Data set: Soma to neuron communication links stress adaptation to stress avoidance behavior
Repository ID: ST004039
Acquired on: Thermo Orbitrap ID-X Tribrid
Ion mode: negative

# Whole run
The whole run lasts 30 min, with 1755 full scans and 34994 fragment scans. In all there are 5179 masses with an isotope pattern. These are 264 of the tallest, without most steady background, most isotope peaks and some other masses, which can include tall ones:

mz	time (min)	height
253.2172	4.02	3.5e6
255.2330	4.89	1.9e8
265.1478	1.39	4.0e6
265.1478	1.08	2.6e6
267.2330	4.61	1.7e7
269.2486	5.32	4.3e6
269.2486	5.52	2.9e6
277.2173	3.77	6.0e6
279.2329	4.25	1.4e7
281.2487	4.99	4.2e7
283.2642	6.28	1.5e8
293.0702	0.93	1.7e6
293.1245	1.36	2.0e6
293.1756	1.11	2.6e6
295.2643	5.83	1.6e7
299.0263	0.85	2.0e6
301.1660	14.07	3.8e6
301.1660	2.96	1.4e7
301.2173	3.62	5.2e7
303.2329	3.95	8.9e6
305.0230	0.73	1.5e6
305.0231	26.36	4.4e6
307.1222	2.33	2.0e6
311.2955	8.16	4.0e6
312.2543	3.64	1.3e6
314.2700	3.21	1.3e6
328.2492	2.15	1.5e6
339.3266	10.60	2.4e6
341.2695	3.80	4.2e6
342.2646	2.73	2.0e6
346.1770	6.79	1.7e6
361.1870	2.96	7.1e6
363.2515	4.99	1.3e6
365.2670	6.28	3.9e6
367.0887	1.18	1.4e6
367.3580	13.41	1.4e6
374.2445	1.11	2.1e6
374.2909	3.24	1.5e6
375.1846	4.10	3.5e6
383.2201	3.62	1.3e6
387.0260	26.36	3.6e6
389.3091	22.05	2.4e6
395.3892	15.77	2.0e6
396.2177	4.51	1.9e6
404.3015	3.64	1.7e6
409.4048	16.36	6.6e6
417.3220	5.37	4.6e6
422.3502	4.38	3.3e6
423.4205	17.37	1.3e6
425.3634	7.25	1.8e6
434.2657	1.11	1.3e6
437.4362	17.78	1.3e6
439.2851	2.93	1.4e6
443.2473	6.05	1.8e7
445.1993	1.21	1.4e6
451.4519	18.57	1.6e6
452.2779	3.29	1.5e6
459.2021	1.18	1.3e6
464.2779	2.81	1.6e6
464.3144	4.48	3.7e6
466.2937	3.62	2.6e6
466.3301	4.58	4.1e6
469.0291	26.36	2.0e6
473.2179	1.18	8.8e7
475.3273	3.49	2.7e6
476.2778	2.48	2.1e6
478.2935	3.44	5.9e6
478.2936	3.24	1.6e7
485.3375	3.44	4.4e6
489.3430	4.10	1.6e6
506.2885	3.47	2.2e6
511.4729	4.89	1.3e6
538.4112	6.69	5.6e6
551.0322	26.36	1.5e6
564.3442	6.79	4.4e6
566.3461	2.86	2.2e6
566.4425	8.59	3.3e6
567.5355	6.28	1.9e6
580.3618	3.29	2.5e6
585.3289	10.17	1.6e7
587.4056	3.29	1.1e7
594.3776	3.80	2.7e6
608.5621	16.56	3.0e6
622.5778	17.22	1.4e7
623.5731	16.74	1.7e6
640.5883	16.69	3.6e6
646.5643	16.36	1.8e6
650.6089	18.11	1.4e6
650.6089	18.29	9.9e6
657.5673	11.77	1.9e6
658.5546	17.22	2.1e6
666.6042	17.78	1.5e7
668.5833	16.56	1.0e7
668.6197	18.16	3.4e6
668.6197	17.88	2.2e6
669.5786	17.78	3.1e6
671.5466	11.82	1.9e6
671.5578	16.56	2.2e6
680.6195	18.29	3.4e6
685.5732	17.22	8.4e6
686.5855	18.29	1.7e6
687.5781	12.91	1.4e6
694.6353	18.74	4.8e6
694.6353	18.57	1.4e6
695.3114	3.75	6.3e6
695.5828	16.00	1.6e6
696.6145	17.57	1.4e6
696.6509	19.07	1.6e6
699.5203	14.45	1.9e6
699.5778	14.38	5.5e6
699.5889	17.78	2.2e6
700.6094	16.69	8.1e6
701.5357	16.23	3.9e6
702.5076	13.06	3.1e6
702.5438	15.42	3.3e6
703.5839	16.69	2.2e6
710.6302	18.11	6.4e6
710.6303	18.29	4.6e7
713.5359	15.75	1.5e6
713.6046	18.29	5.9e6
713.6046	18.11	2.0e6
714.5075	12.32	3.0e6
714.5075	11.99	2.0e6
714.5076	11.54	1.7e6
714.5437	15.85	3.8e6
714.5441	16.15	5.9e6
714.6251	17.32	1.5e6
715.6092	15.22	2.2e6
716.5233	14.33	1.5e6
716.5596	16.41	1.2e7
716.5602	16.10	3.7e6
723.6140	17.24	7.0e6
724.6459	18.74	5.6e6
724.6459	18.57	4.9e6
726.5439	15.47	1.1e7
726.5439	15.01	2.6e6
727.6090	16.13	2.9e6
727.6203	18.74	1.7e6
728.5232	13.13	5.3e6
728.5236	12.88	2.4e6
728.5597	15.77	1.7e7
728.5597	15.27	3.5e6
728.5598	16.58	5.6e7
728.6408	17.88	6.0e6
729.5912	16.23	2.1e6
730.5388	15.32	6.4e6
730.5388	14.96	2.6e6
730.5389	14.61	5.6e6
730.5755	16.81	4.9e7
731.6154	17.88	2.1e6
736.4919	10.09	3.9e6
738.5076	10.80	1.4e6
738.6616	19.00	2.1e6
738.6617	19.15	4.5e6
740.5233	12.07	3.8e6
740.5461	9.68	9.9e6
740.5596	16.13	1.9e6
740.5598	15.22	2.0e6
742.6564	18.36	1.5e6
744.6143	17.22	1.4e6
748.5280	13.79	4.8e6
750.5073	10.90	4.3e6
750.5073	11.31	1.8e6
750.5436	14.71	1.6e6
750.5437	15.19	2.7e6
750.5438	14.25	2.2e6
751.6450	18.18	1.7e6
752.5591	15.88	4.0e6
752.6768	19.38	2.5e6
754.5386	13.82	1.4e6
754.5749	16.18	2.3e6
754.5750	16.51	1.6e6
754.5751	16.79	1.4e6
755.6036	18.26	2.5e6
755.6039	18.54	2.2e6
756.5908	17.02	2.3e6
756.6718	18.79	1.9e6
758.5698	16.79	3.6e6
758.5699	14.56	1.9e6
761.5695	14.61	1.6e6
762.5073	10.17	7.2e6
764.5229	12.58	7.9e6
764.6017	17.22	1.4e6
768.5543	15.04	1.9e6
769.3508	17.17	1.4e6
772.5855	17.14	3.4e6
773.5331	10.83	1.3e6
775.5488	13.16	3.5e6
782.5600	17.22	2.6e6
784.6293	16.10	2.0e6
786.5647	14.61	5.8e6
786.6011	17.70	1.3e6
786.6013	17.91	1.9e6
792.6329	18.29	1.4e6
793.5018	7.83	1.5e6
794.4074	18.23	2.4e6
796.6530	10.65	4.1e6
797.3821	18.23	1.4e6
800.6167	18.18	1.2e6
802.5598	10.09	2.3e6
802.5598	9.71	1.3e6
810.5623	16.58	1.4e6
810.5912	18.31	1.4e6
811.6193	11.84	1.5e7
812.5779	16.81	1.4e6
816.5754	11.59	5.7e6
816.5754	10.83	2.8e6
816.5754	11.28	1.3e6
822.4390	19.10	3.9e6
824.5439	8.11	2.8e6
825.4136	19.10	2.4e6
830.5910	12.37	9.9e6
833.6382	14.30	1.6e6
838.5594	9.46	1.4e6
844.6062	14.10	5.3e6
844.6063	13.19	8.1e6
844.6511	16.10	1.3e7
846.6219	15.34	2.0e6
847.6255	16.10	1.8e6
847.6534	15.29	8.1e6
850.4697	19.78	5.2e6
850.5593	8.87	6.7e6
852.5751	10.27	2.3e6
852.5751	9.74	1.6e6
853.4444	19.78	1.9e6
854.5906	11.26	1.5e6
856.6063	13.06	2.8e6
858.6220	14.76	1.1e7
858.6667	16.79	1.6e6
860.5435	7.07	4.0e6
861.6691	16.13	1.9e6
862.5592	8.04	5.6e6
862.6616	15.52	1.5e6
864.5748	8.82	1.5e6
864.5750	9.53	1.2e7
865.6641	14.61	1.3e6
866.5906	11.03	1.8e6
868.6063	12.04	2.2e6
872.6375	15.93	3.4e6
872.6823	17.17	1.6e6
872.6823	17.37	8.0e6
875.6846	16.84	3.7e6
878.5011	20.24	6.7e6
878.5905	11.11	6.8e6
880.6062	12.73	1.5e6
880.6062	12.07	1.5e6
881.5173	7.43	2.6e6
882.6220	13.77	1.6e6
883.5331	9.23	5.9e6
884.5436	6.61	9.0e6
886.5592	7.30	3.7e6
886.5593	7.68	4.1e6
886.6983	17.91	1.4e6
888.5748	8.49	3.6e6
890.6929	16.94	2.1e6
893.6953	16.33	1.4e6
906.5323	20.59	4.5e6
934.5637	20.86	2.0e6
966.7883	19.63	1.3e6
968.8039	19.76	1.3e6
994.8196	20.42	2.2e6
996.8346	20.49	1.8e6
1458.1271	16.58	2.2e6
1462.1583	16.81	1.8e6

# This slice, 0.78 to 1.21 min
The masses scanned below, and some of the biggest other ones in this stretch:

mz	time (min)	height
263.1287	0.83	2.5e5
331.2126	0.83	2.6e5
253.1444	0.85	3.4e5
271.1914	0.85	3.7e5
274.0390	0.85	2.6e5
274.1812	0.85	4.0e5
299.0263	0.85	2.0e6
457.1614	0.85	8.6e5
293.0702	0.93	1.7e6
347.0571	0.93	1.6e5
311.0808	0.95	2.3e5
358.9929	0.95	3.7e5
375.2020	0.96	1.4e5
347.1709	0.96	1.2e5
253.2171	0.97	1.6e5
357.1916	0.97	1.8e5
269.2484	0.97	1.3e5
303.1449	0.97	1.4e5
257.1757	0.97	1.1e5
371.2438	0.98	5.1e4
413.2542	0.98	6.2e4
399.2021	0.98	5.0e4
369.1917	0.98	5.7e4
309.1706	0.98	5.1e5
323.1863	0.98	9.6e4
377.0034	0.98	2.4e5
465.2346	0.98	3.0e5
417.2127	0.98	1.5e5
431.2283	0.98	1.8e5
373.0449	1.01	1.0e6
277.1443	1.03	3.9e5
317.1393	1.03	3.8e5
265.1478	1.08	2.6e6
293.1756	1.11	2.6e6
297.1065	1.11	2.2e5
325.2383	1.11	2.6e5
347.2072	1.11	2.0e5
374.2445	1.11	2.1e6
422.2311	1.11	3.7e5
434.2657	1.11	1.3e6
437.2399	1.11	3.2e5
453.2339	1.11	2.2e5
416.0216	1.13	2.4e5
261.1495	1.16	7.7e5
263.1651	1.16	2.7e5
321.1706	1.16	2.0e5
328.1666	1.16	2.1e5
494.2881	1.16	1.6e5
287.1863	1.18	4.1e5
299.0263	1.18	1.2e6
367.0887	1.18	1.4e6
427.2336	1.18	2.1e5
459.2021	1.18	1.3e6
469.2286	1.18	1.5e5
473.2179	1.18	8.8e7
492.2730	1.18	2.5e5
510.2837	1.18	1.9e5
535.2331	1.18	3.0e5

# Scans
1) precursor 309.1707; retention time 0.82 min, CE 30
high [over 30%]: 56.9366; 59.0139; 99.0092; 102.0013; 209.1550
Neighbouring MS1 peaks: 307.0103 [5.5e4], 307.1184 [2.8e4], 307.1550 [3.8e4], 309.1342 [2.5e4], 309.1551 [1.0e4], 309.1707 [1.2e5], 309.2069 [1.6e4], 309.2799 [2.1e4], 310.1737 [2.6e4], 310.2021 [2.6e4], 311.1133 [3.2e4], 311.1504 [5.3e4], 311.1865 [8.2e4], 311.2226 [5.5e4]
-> The ion is C17H25O5-.
Peak formulas, by exact mass:
- 59.0139 = C2H3O2-
- 99.0092 = C4H3O3-
- 209.1550 = C13H21O2- (C4H4O3 lost)

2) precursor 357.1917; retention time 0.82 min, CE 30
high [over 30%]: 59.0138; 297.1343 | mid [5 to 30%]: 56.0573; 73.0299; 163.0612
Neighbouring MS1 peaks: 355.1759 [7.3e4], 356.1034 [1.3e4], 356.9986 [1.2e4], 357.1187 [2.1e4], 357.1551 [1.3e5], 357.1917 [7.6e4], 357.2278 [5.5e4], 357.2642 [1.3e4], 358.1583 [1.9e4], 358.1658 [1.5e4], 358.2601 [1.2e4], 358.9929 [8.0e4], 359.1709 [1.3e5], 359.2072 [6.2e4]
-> The ion is C18H29O7-.
Peak formulas, by exact mass:
- 59.0138 = C2H3O2-
- 73.0299 = C3H5O2-
- 163.0612 = C6H11O5- (C12H18O2 lost)
- 297.1343 = C15H21O6- (C3H8O lost)

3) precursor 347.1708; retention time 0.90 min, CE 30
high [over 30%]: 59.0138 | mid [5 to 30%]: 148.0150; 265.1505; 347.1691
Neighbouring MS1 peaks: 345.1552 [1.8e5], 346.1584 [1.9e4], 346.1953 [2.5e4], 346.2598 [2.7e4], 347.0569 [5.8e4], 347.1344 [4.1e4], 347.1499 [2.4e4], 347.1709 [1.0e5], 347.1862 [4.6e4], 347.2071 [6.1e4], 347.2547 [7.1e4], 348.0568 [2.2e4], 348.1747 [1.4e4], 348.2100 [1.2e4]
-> The ion is C16H27O8-.
Peak formulas, by exact mass:
- 59.0138 = C2H3O2-
- 347.1691 = C16H27O8- (precursor)

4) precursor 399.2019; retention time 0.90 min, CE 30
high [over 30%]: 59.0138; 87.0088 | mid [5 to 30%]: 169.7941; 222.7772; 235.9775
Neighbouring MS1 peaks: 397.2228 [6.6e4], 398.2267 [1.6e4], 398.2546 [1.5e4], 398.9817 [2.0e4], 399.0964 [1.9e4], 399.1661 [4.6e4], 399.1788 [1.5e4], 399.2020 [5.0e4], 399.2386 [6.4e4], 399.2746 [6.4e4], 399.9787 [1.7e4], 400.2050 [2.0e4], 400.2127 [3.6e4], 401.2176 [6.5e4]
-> The ion is C20H31O8-.
Peak formulas, by exact mass:
- 59.0138 = C2H3O2-
- 87.0088 = C3H3O3-

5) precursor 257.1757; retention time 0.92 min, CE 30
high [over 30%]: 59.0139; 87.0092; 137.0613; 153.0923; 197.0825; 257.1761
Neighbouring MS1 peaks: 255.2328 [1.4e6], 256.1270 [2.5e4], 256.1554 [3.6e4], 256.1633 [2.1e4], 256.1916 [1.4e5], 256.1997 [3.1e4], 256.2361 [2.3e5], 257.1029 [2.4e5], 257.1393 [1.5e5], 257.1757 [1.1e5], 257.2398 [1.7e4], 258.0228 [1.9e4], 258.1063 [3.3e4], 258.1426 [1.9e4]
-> The ion is C14H25O4-.
Peak formulas, by exact mass:
- 59.0139 = C2H3O2- (C12H22O2 lost)
- 87.0092 = C3H3O3- (C11H22O lost)
- 137.0613 = C8H9O2-
- 153.0923 = C9H13O2- (C5H12O2 lost)
- 257.1761 = C14H25O4- (precursor)

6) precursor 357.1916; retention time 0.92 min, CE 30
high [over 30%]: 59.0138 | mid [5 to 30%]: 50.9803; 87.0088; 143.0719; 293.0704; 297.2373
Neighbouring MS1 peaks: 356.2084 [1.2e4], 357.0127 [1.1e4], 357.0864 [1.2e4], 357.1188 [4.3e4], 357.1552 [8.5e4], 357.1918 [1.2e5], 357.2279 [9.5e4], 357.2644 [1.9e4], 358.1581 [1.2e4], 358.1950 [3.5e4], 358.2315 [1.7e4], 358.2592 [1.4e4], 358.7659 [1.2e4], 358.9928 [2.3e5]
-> The ion is C18H29O7-.
Peak formulas, by exact mass:
- 59.0138 = C2H3O2-
- 87.0088 = C3H3O3-
- 143.0719 = C7H11O3-

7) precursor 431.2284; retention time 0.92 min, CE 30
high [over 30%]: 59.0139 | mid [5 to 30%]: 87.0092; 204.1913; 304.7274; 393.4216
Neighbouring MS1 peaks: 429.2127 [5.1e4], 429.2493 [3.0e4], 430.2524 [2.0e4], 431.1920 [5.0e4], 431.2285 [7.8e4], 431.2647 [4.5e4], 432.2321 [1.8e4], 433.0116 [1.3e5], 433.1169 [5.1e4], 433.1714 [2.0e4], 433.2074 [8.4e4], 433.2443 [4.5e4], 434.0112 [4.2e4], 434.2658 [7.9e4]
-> Tentative composition C21H35O9-. The spectrum may be mixed.
Peak formulas, by exact mass:
- 59.0139 = C2H3O2-
- 87.0092 = C3H3O3-

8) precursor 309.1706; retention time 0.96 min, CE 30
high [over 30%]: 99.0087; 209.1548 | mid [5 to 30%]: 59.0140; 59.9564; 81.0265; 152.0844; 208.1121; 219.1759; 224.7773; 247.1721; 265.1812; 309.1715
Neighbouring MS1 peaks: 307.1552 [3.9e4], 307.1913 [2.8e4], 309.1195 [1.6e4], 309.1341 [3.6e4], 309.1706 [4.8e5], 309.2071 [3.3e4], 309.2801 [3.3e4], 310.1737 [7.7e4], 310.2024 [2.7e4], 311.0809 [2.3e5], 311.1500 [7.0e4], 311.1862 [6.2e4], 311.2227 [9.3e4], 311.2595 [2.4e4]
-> The ion is C17H25O5-.
Peak formulas, by exact mass:
- 59.0140 = C2H3O2-
- 99.0087 = C4H3O3-
- 152.0844 = C9H12O2-•
- 209.1548 = C13H21O2- (C4H4O3 lost)
- 219.1759 = C15H23O- (C2H2O4 lost)
- 265.1812 = C16H25O3- (CO2 lost)
- 309.1715 = C17H25O5- (precursor)

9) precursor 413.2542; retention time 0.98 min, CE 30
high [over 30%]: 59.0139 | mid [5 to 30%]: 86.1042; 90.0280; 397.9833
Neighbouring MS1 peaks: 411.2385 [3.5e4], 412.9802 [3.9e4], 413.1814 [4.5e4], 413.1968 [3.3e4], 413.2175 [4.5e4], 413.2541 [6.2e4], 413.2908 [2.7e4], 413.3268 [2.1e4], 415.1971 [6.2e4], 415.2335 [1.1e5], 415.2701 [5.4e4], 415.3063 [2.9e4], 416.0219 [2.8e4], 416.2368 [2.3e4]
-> The ion is C22H37O7-.
Peak formulas, by exact mass:
- 59.0139 = C2H3O2-

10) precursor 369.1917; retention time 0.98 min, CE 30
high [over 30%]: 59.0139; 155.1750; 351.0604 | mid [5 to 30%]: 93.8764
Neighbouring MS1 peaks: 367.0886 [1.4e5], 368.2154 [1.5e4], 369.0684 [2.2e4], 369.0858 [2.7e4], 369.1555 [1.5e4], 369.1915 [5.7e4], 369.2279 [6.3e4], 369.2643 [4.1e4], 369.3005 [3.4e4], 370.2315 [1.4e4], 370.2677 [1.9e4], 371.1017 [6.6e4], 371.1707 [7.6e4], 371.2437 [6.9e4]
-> Tentative composition C19H29O7-. This ion alone may not settle the call. The spectrum may be mixed.

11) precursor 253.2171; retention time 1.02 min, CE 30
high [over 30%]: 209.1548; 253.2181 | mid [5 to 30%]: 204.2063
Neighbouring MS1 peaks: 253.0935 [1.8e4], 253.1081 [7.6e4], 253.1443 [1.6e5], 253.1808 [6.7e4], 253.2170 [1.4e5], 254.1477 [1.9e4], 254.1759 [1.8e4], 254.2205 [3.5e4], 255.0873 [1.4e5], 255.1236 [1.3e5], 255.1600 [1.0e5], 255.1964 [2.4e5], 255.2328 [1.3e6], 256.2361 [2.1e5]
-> Likely formula C16H30O2 ([M-H]-, ion C16H29O2-). A better scan would help confirm this. The spectrum may be mixed.
Peak formulas, by exact mass:
- 209.1548 = C13H21O2- (C3H8 lost)
- 253.2181 = C16H29O2- (precursor)

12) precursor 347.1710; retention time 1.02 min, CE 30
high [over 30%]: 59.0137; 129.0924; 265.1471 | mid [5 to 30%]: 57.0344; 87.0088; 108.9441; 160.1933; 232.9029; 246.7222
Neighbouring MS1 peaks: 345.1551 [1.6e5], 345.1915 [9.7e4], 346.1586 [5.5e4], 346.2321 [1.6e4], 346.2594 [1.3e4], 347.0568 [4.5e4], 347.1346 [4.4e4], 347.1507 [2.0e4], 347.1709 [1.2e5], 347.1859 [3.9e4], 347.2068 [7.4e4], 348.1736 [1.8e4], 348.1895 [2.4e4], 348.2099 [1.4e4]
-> Tentative composition C16H27O8-. A better scan would help confirm this. The spectrum may be mixed.
Peak formulas, by exact mass:
- 57.0344 = C3H5O-
- 59.0137 = C2H3O2-
- 87.0088 = C3H3O3-
- 129.0924 = C7H13O2-

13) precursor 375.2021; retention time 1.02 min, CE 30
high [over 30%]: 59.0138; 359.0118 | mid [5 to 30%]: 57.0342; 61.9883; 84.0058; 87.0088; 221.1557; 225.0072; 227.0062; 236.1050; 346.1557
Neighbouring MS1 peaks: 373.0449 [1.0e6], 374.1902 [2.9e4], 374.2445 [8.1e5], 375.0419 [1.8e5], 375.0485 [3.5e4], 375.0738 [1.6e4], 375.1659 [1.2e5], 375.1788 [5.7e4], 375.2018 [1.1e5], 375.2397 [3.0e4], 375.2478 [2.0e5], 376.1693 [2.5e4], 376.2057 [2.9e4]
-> The ion is C18H31O8-. This ion alone may not settle the call. The spectrum may be mixed.

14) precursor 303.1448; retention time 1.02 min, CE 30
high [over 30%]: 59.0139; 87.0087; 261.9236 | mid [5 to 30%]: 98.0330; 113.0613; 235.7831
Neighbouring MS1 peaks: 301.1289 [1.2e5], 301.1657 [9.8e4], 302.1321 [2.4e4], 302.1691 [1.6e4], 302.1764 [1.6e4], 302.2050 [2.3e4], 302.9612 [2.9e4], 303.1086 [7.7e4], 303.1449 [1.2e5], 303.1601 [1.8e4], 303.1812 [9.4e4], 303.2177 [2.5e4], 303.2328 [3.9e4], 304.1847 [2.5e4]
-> Tentative composition C14H23O7-. The spectrum may be mixed.
Peak formulas, by exact mass:
- 59.0139 = C2H3O2-
- 87.0087 = C3H3O3-
- 113.0613 = C6H9O2- (C8H14O5 lost)

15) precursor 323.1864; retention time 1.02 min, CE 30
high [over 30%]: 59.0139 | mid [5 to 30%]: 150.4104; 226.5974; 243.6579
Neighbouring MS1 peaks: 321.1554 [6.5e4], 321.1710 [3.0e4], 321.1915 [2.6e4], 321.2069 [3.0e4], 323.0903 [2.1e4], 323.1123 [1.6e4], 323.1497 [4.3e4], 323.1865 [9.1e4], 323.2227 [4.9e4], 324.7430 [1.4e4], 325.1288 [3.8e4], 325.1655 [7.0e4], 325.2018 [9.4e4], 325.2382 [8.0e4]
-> The ion is C18H27O5-. A better scan would help confirm this. The spectrum may be mixed.
Peak formulas, by exact mass:
- 59.0139 = C2H3O2-

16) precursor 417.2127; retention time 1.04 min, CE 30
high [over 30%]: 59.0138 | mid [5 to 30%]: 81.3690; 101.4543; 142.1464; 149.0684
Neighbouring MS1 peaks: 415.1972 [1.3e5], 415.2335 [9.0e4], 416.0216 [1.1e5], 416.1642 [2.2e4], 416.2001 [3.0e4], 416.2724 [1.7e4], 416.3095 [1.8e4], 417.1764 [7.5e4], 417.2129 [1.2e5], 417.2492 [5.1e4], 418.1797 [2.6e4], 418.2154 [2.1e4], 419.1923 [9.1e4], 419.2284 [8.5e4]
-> Tentative composition C20H33O9-. The spectrum may be mixed.
Peak formulas, by exact mass:
- 59.0138 = C2H3O2-

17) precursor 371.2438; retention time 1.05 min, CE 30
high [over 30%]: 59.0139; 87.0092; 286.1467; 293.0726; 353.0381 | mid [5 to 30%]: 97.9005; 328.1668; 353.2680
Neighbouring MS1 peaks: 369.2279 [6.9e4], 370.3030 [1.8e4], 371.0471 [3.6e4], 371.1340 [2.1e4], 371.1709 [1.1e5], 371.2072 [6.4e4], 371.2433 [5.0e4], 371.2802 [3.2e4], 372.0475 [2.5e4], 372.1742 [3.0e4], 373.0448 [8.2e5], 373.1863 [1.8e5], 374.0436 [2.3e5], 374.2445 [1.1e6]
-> Tentative composition C20H35O6-. Some main peaks are unassigned, so the spectrum may be mixed. The spectrum may be mixed.

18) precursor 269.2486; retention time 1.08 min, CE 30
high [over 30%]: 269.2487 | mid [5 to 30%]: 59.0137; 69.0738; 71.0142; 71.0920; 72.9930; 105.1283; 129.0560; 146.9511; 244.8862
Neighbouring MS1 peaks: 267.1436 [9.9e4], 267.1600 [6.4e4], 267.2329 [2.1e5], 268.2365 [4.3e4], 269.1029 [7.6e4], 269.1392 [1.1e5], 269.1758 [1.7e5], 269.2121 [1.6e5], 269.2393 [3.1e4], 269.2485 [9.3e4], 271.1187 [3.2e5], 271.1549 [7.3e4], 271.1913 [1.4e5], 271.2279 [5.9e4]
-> Tentative composition C17H33O2-. A better scan would help confirm this. The spectrum may be mixed.

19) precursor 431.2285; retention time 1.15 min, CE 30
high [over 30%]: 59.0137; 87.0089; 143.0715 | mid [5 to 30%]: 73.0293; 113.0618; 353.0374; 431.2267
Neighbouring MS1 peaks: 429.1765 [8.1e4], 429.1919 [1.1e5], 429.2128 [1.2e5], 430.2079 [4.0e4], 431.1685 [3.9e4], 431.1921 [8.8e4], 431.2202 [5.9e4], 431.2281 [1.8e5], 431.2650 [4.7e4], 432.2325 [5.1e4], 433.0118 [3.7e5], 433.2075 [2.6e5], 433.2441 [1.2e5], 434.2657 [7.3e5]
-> The ion is C21H35O9-.
Peak formulas, by exact mass:
- 59.0137 = C2H3O2-
- 73.0293 = C3H5O2-
- 87.0089 = C3H3O3-
- 113.0618 = C6H9O2-
- 143.0715 = C7H11O3-
- 431.2267 = C21H35O9- (precursor)

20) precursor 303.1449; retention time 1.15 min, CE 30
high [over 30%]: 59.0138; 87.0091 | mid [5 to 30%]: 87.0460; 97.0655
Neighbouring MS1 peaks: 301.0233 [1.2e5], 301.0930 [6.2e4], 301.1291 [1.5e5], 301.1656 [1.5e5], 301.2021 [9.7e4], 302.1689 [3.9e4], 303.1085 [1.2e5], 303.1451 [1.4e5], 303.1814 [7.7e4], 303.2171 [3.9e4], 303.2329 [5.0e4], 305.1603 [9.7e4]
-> The ion is C14H23O7-.
Peak formulas, by exact mass:
- 59.0138 = C2H3O2-
- 87.0091 = C3H3O3-
- 87.0460 = C4H7O2-
- 97.0655 = C6H9O-

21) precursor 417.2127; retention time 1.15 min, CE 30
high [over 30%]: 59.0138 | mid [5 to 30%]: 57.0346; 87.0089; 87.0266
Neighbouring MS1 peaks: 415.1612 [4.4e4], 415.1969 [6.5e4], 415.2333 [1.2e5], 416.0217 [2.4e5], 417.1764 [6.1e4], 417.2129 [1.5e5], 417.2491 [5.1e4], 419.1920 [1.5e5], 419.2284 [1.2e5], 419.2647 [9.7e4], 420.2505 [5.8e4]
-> The ion is C20H33O9-.
Peak formulas, by exact mass:
- 57.0346 = C3H5O-
- 59.0138 = C2H3O2-
- 87.0089 = C3H3O3-

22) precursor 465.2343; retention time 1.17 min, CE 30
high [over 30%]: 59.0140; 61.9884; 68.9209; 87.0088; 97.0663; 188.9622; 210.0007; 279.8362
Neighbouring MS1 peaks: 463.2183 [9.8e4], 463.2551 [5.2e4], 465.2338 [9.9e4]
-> Tentative composition C21H37O11-. This ion alone may not settle the call.

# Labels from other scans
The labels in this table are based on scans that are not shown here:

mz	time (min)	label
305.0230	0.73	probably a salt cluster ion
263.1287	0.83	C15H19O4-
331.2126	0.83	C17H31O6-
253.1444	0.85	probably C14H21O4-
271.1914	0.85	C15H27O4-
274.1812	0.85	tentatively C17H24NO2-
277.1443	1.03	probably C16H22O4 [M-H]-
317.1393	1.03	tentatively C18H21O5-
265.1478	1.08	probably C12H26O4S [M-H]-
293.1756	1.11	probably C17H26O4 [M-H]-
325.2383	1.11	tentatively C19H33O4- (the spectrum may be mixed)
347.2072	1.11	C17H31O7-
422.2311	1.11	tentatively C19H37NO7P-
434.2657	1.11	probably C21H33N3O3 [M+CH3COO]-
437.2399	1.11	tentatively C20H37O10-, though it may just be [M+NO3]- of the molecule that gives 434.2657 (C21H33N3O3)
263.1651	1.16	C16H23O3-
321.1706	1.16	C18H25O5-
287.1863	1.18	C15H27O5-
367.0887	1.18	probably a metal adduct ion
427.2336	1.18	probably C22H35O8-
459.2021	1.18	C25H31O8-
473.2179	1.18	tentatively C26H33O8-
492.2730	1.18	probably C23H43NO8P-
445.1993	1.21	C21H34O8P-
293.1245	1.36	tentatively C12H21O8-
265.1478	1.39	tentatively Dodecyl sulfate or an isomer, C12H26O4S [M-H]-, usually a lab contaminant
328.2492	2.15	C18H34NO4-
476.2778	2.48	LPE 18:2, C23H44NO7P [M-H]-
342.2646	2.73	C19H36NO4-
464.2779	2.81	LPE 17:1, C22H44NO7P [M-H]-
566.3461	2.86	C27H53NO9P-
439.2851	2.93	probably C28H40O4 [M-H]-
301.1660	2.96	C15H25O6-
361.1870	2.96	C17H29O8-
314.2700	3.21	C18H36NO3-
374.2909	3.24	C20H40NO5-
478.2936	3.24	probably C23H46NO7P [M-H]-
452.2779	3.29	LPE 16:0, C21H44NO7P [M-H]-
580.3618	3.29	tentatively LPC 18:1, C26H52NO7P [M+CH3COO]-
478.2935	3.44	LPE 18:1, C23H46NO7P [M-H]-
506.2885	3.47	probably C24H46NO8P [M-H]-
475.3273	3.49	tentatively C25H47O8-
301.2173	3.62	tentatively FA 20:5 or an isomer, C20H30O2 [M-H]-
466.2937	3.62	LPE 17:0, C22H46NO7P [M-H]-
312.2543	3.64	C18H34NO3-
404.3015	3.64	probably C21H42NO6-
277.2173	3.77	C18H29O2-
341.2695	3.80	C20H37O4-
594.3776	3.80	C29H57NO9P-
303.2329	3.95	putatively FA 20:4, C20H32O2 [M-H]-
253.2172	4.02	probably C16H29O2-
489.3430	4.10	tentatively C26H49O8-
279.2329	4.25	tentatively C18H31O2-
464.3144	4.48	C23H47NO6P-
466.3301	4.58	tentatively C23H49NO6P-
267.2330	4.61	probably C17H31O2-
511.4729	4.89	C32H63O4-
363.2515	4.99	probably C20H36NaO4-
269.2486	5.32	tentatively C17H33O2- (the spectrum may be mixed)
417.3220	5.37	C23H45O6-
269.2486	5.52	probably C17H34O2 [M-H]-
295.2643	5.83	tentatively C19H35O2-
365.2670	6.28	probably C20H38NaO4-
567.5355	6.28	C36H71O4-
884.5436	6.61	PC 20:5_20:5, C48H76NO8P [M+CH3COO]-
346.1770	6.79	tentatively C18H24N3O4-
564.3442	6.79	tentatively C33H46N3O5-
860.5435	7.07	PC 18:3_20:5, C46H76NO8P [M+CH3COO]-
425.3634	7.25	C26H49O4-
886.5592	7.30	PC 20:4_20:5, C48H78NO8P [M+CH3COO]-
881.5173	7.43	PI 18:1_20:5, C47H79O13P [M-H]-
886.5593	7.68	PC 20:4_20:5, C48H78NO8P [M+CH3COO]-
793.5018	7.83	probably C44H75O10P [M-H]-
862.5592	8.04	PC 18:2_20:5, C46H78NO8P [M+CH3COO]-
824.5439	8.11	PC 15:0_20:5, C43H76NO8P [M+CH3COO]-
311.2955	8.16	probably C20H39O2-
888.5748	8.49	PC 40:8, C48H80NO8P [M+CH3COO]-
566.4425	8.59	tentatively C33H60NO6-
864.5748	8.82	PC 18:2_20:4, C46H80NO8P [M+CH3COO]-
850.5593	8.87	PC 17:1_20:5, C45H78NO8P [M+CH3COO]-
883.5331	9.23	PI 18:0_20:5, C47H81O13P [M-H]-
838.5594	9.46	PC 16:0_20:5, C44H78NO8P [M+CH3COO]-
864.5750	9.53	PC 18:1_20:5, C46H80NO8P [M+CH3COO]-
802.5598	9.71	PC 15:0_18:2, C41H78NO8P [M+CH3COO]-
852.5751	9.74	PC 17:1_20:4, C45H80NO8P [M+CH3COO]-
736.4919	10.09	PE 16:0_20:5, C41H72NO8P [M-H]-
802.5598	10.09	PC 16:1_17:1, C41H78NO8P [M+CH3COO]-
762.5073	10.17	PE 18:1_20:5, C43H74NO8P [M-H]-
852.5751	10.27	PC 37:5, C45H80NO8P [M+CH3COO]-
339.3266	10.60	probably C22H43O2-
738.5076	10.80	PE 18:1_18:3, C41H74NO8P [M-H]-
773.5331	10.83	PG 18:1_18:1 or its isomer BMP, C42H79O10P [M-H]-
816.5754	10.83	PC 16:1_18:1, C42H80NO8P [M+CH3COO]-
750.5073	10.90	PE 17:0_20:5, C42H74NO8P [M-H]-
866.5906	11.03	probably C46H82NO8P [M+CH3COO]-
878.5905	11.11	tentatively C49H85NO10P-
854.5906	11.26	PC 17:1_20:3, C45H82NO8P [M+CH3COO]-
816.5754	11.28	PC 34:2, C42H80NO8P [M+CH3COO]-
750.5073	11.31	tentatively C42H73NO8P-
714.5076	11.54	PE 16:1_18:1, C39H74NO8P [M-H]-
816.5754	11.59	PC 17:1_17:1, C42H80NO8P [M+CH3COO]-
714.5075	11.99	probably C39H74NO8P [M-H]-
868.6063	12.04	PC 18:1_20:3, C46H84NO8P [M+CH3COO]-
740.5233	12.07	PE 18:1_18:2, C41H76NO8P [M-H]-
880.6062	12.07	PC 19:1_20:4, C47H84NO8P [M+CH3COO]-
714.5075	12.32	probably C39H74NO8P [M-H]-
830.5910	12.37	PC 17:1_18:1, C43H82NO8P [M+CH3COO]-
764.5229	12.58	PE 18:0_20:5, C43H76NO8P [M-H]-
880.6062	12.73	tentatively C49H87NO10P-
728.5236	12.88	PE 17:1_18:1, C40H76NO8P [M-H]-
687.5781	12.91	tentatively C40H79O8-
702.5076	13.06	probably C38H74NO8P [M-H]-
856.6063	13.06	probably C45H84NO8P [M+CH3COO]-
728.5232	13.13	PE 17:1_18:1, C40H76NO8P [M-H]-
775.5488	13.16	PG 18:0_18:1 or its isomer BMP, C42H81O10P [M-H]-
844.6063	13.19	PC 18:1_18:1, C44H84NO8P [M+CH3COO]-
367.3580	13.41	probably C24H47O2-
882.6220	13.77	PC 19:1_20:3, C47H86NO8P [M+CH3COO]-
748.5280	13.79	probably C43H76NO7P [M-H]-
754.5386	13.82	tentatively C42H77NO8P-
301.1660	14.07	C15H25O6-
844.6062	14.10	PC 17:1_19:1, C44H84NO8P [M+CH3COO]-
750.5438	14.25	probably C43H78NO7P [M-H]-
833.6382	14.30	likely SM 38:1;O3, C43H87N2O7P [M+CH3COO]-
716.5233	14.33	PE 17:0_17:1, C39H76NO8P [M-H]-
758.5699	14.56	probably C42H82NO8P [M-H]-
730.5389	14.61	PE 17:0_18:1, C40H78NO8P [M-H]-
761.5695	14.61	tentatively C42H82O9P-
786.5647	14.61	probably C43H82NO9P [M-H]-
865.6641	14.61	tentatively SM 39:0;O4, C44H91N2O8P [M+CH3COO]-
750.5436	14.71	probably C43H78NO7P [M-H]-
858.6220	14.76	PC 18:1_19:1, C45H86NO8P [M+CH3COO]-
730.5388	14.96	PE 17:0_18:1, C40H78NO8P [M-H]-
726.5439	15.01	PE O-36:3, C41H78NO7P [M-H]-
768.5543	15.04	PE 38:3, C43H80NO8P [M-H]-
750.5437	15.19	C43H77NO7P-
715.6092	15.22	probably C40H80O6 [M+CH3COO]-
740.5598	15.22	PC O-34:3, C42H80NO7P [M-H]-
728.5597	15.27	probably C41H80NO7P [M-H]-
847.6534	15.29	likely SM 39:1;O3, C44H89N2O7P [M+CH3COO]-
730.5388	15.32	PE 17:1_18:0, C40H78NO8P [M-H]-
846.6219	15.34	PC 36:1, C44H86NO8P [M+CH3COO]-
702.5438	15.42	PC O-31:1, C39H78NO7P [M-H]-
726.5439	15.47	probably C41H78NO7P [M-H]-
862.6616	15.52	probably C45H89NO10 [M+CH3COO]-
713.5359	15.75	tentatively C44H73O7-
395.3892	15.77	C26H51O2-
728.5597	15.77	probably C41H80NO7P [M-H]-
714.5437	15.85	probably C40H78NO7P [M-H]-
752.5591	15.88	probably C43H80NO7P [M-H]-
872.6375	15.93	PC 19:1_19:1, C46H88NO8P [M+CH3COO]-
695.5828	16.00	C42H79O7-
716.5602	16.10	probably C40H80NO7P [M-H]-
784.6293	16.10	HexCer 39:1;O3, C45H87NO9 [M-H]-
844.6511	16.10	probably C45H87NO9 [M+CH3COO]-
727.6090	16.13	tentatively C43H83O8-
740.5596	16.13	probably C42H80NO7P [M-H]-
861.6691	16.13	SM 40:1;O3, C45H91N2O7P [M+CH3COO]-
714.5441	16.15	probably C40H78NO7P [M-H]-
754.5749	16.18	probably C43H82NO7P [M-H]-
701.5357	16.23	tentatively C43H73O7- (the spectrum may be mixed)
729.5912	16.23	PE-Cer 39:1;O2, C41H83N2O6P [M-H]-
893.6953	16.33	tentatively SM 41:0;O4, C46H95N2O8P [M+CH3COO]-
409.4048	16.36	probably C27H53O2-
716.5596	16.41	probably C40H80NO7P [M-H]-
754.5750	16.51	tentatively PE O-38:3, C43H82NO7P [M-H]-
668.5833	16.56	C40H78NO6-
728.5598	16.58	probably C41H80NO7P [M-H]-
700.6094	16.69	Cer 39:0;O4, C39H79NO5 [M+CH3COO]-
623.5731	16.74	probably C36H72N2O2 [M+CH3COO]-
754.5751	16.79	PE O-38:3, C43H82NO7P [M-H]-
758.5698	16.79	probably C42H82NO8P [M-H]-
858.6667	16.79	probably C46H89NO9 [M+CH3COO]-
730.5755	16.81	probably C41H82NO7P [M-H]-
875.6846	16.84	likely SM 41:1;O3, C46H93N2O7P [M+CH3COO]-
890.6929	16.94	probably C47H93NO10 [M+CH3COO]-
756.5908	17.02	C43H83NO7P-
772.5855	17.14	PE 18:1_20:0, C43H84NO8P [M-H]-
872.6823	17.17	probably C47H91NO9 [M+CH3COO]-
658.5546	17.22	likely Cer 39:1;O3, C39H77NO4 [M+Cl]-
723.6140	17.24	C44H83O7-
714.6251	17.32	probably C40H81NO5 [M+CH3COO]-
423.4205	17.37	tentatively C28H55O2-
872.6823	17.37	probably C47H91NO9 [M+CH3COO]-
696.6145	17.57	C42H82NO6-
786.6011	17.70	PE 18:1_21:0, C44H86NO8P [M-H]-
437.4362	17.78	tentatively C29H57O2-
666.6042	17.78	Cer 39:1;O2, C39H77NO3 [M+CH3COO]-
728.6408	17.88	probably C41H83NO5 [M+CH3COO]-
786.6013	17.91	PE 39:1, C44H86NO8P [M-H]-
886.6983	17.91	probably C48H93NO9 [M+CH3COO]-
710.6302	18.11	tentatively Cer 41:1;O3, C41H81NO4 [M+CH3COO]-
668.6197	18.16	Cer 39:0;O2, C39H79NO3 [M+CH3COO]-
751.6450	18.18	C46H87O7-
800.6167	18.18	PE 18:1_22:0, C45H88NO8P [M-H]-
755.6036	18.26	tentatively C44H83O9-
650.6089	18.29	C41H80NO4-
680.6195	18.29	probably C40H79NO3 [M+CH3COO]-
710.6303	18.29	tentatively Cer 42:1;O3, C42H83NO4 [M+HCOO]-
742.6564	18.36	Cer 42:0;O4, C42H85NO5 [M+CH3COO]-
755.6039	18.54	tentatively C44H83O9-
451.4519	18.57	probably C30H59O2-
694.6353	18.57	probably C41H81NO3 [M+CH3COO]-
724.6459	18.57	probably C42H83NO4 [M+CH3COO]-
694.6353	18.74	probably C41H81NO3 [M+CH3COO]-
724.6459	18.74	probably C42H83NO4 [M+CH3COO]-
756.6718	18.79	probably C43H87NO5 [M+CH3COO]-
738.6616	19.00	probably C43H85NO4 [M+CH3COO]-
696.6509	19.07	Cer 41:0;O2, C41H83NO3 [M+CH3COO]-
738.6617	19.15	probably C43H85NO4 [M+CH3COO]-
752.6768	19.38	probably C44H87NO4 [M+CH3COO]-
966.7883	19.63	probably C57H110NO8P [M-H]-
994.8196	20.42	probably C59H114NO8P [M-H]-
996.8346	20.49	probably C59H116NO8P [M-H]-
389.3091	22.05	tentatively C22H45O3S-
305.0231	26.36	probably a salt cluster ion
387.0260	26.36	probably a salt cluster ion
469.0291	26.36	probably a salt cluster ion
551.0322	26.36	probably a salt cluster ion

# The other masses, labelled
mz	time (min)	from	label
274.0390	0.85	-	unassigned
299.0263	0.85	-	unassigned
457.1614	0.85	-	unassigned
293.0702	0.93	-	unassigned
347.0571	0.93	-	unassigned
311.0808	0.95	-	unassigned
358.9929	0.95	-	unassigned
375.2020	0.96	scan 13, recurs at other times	probably C18H31O8- (the spectrum may be mixed) (perhaps background, or a peak's tail)
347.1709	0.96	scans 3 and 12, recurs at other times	C16H27O8- (perhaps background, or a peak's tail)
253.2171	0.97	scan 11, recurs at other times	probably C16H30O2 [M-H]- (the spectrum may be mixed) (perhaps background, or a peak's tail)
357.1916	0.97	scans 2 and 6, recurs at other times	C18H29O7- (perhaps background, or a peak's tail)
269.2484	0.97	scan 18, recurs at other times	tentatively C17H33O2- (the spectrum may be mixed) (perhaps background, or a peak's tail)
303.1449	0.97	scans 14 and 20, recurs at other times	tentatively C14H23O7- (the spectrum may be mixed) (perhaps background, or a peak's tail)
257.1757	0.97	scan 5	C14H25O4-
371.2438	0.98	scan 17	tentatively C20H35O6- (the spectrum may be mixed)
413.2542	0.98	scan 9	C22H37O7-
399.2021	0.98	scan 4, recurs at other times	C20H31O8- (perhaps background, or a peak's tail)
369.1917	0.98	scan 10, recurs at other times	tentatively C19H29O7- (the spectrum may be mixed) (perhaps background, or a peak's tail)
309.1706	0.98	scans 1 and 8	C17H25O5-
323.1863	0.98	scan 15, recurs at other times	probably C18H27O5- (the spectrum may be mixed) (perhaps background, or a peak's tail)
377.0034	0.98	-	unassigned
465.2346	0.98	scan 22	tentatively C21H37O11-
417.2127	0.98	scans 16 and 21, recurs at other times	tentatively C20H33O9- (the spectrum may be mixed) (perhaps background, or a peak's tail)
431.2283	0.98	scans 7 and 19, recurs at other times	tentatively C21H35O9- (the spectrum may be mixed) (perhaps background, or a peak's tail)
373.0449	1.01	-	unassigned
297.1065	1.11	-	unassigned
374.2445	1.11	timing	probably [M-H]- of the molecule that gives 434.2657 (C21H33N3O3)
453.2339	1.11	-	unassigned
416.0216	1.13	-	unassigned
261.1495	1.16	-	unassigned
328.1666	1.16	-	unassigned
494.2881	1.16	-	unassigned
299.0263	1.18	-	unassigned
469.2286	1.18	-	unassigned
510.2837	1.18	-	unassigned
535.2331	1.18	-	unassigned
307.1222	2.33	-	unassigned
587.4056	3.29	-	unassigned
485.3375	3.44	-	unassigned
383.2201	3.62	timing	probably [M-H+CH3COONa]- of the molecule that gives 301.2173 (tentatively FA 20:5 or an isomer)
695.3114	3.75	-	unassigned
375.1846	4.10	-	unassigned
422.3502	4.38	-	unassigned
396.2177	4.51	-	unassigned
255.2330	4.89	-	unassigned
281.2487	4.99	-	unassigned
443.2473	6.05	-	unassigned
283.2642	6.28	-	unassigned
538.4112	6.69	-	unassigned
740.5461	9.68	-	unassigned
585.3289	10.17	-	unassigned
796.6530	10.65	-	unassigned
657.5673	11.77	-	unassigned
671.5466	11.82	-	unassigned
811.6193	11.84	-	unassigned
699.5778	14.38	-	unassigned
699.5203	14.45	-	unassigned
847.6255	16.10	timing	probably [M+NO3]- of the molecule that gives 784.6293 (HexCer 39:1;O3)
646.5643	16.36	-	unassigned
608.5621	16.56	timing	probably [M-H]- of the molecule that gives 668.5833 (C38H75NO4)
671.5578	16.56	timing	probably [M+NO3]- of the molecule that gives 668.5833 (C38H75NO4)
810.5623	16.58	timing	probably [M-H+CH3COONa]- of the molecule that gives 728.5598 (C41H80NO7P)
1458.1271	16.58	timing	probably [2M-H]- of the molecule that gives 728.5598 (C41H80NO7P)
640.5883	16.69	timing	probably [M-H]- of the molecule that gives 700.6094 (Cer 39:0;O4)
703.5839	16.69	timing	probably [M+NO3]- of the molecule that gives 700.6094 (Cer 39:0;O4)
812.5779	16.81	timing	probably [M-H+CH3COONa]- of the molecule that gives 730.5755 (C41H82NO7P)
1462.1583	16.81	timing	probably [2M-H]- of the molecule that gives 730.5755 (C41H82NO7P)
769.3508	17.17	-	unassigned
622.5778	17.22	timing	probably [M-H]- of the molecule that gives 658.5546 (likely Cer 39:1;O3)
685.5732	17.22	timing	probably [M+NO3]- of the molecule that gives 658.5546 (likely Cer 39:1;O3)
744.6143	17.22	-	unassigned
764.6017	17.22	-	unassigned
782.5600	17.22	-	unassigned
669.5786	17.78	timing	probably [M+NO3]- of the molecule that gives 666.6042 (Cer 39:1;O2)
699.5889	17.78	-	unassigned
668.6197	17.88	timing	probably [M-H]- of the molecule that gives 728.6408 (C41H83NO5)
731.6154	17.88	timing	probably [M+NO3]- of the molecule that gives 728.6408 (C41H83NO5)
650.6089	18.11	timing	probably [M-H]- of the molecule that gives 710.6302 (tentatively Cer 41:1;O3)
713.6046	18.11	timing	probably [M+NO3]- of the molecule that gives 710.6302 (tentatively Cer 41:1;O3)
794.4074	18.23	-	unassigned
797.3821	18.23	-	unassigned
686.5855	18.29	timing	probably [M+Cl]- of the molecule that gives 650.6089 (C41H81NO4)
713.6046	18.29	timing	probably [M+NO3]- of the molecule that gives 650.6089 (C41H81NO4)
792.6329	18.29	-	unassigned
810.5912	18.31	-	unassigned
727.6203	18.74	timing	probably [M+NO3]- of the molecule that gives 724.6459 (C42H83NO4)
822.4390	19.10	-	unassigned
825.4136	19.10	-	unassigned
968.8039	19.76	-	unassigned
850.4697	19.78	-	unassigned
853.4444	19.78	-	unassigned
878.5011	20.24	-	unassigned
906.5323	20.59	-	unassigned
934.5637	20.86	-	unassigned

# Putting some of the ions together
- At 1.11 min, 2 masses probably come from one molecule, C21H33N3O3: 434.2657 [M+CH3COO]- and 374.2445 [M-H]-.
- At 3.62 min, 2 masses probably come from one molecule, tentatively FA 20:5 or an isomer (C20H30O2): 301.2173 [M-H]- and 383.2201 [M-H+CH3COONa]-.
- At 16.10 min, 2 masses probably come from one molecule, HexCer 39:1;O3 (C45H87NO9): 784.6293 [M-H]- and 847.6255 [M+NO3]-.
- At 16.56 min, 3 masses probably come from one molecule, C38H75NO4: 668.5833 [M+CH3COO]-, 608.5621 [M-H]- and 671.5578 [M+NO3]-.
- At 16.58 min, 3 masses probably come from one molecule, C41H80NO7P: 728.5598 [M-H]-, 810.5623 [M-H+CH3COONa]- and 1458.1271 [2M-H]-.
- At 16.69 min, 3 masses probably come from one molecule, Cer 39:0;O4 (C39H79NO5): 700.6094 [M+CH3COO]-, 640.5883 [M-H]- and 703.5839 [M+NO3]-.
- At 16.81 min, 3 masses probably come from one molecule, C41H82NO7P: 730.5755 [M-H]-, 812.5779 [M-H+CH3COONa]- and 1462.1583 [2M-H]-.
- At 17.22 min, 3 masses probably come from one molecule, likely Cer 39:1;O3 (C39H77NO4): 658.5546 [M+Cl]-, 622.5778 [M-H]- and 685.5732 [M+NO3]-.
- At 17.78 min, 2 masses probably come from one molecule, Cer 39:1;O2 (C39H77NO3): 666.6042 [M+CH3COO]- and 669.5786 [M+NO3]-.
- At 17.88 min, 3 masses probably come from one molecule, C41H83NO5: 728.6408 [M+CH3COO]-, 668.6197 [M-H]- and 731.6154 [M+NO3]-.
- At 18.11 min, 3 masses probably come from one molecule, tentatively Cer 41:1;O3 (C41H81NO4): 710.6302 [M+CH3COO]-, 650.6089 [M-H]- and 713.6046 [M+NO3]-.
- At 18.29 min, 3 masses probably come from one molecule, C41H81NO4: 650.6089 [M-H]-, 686.5855 [M+Cl]- and 713.6046 [M+NO3]-.
- At 18.74 min, 2 masses probably come from one molecule, C42H83NO4: 724.6459 [M+CH3COO]- and 727.6203 [M+NO3]-.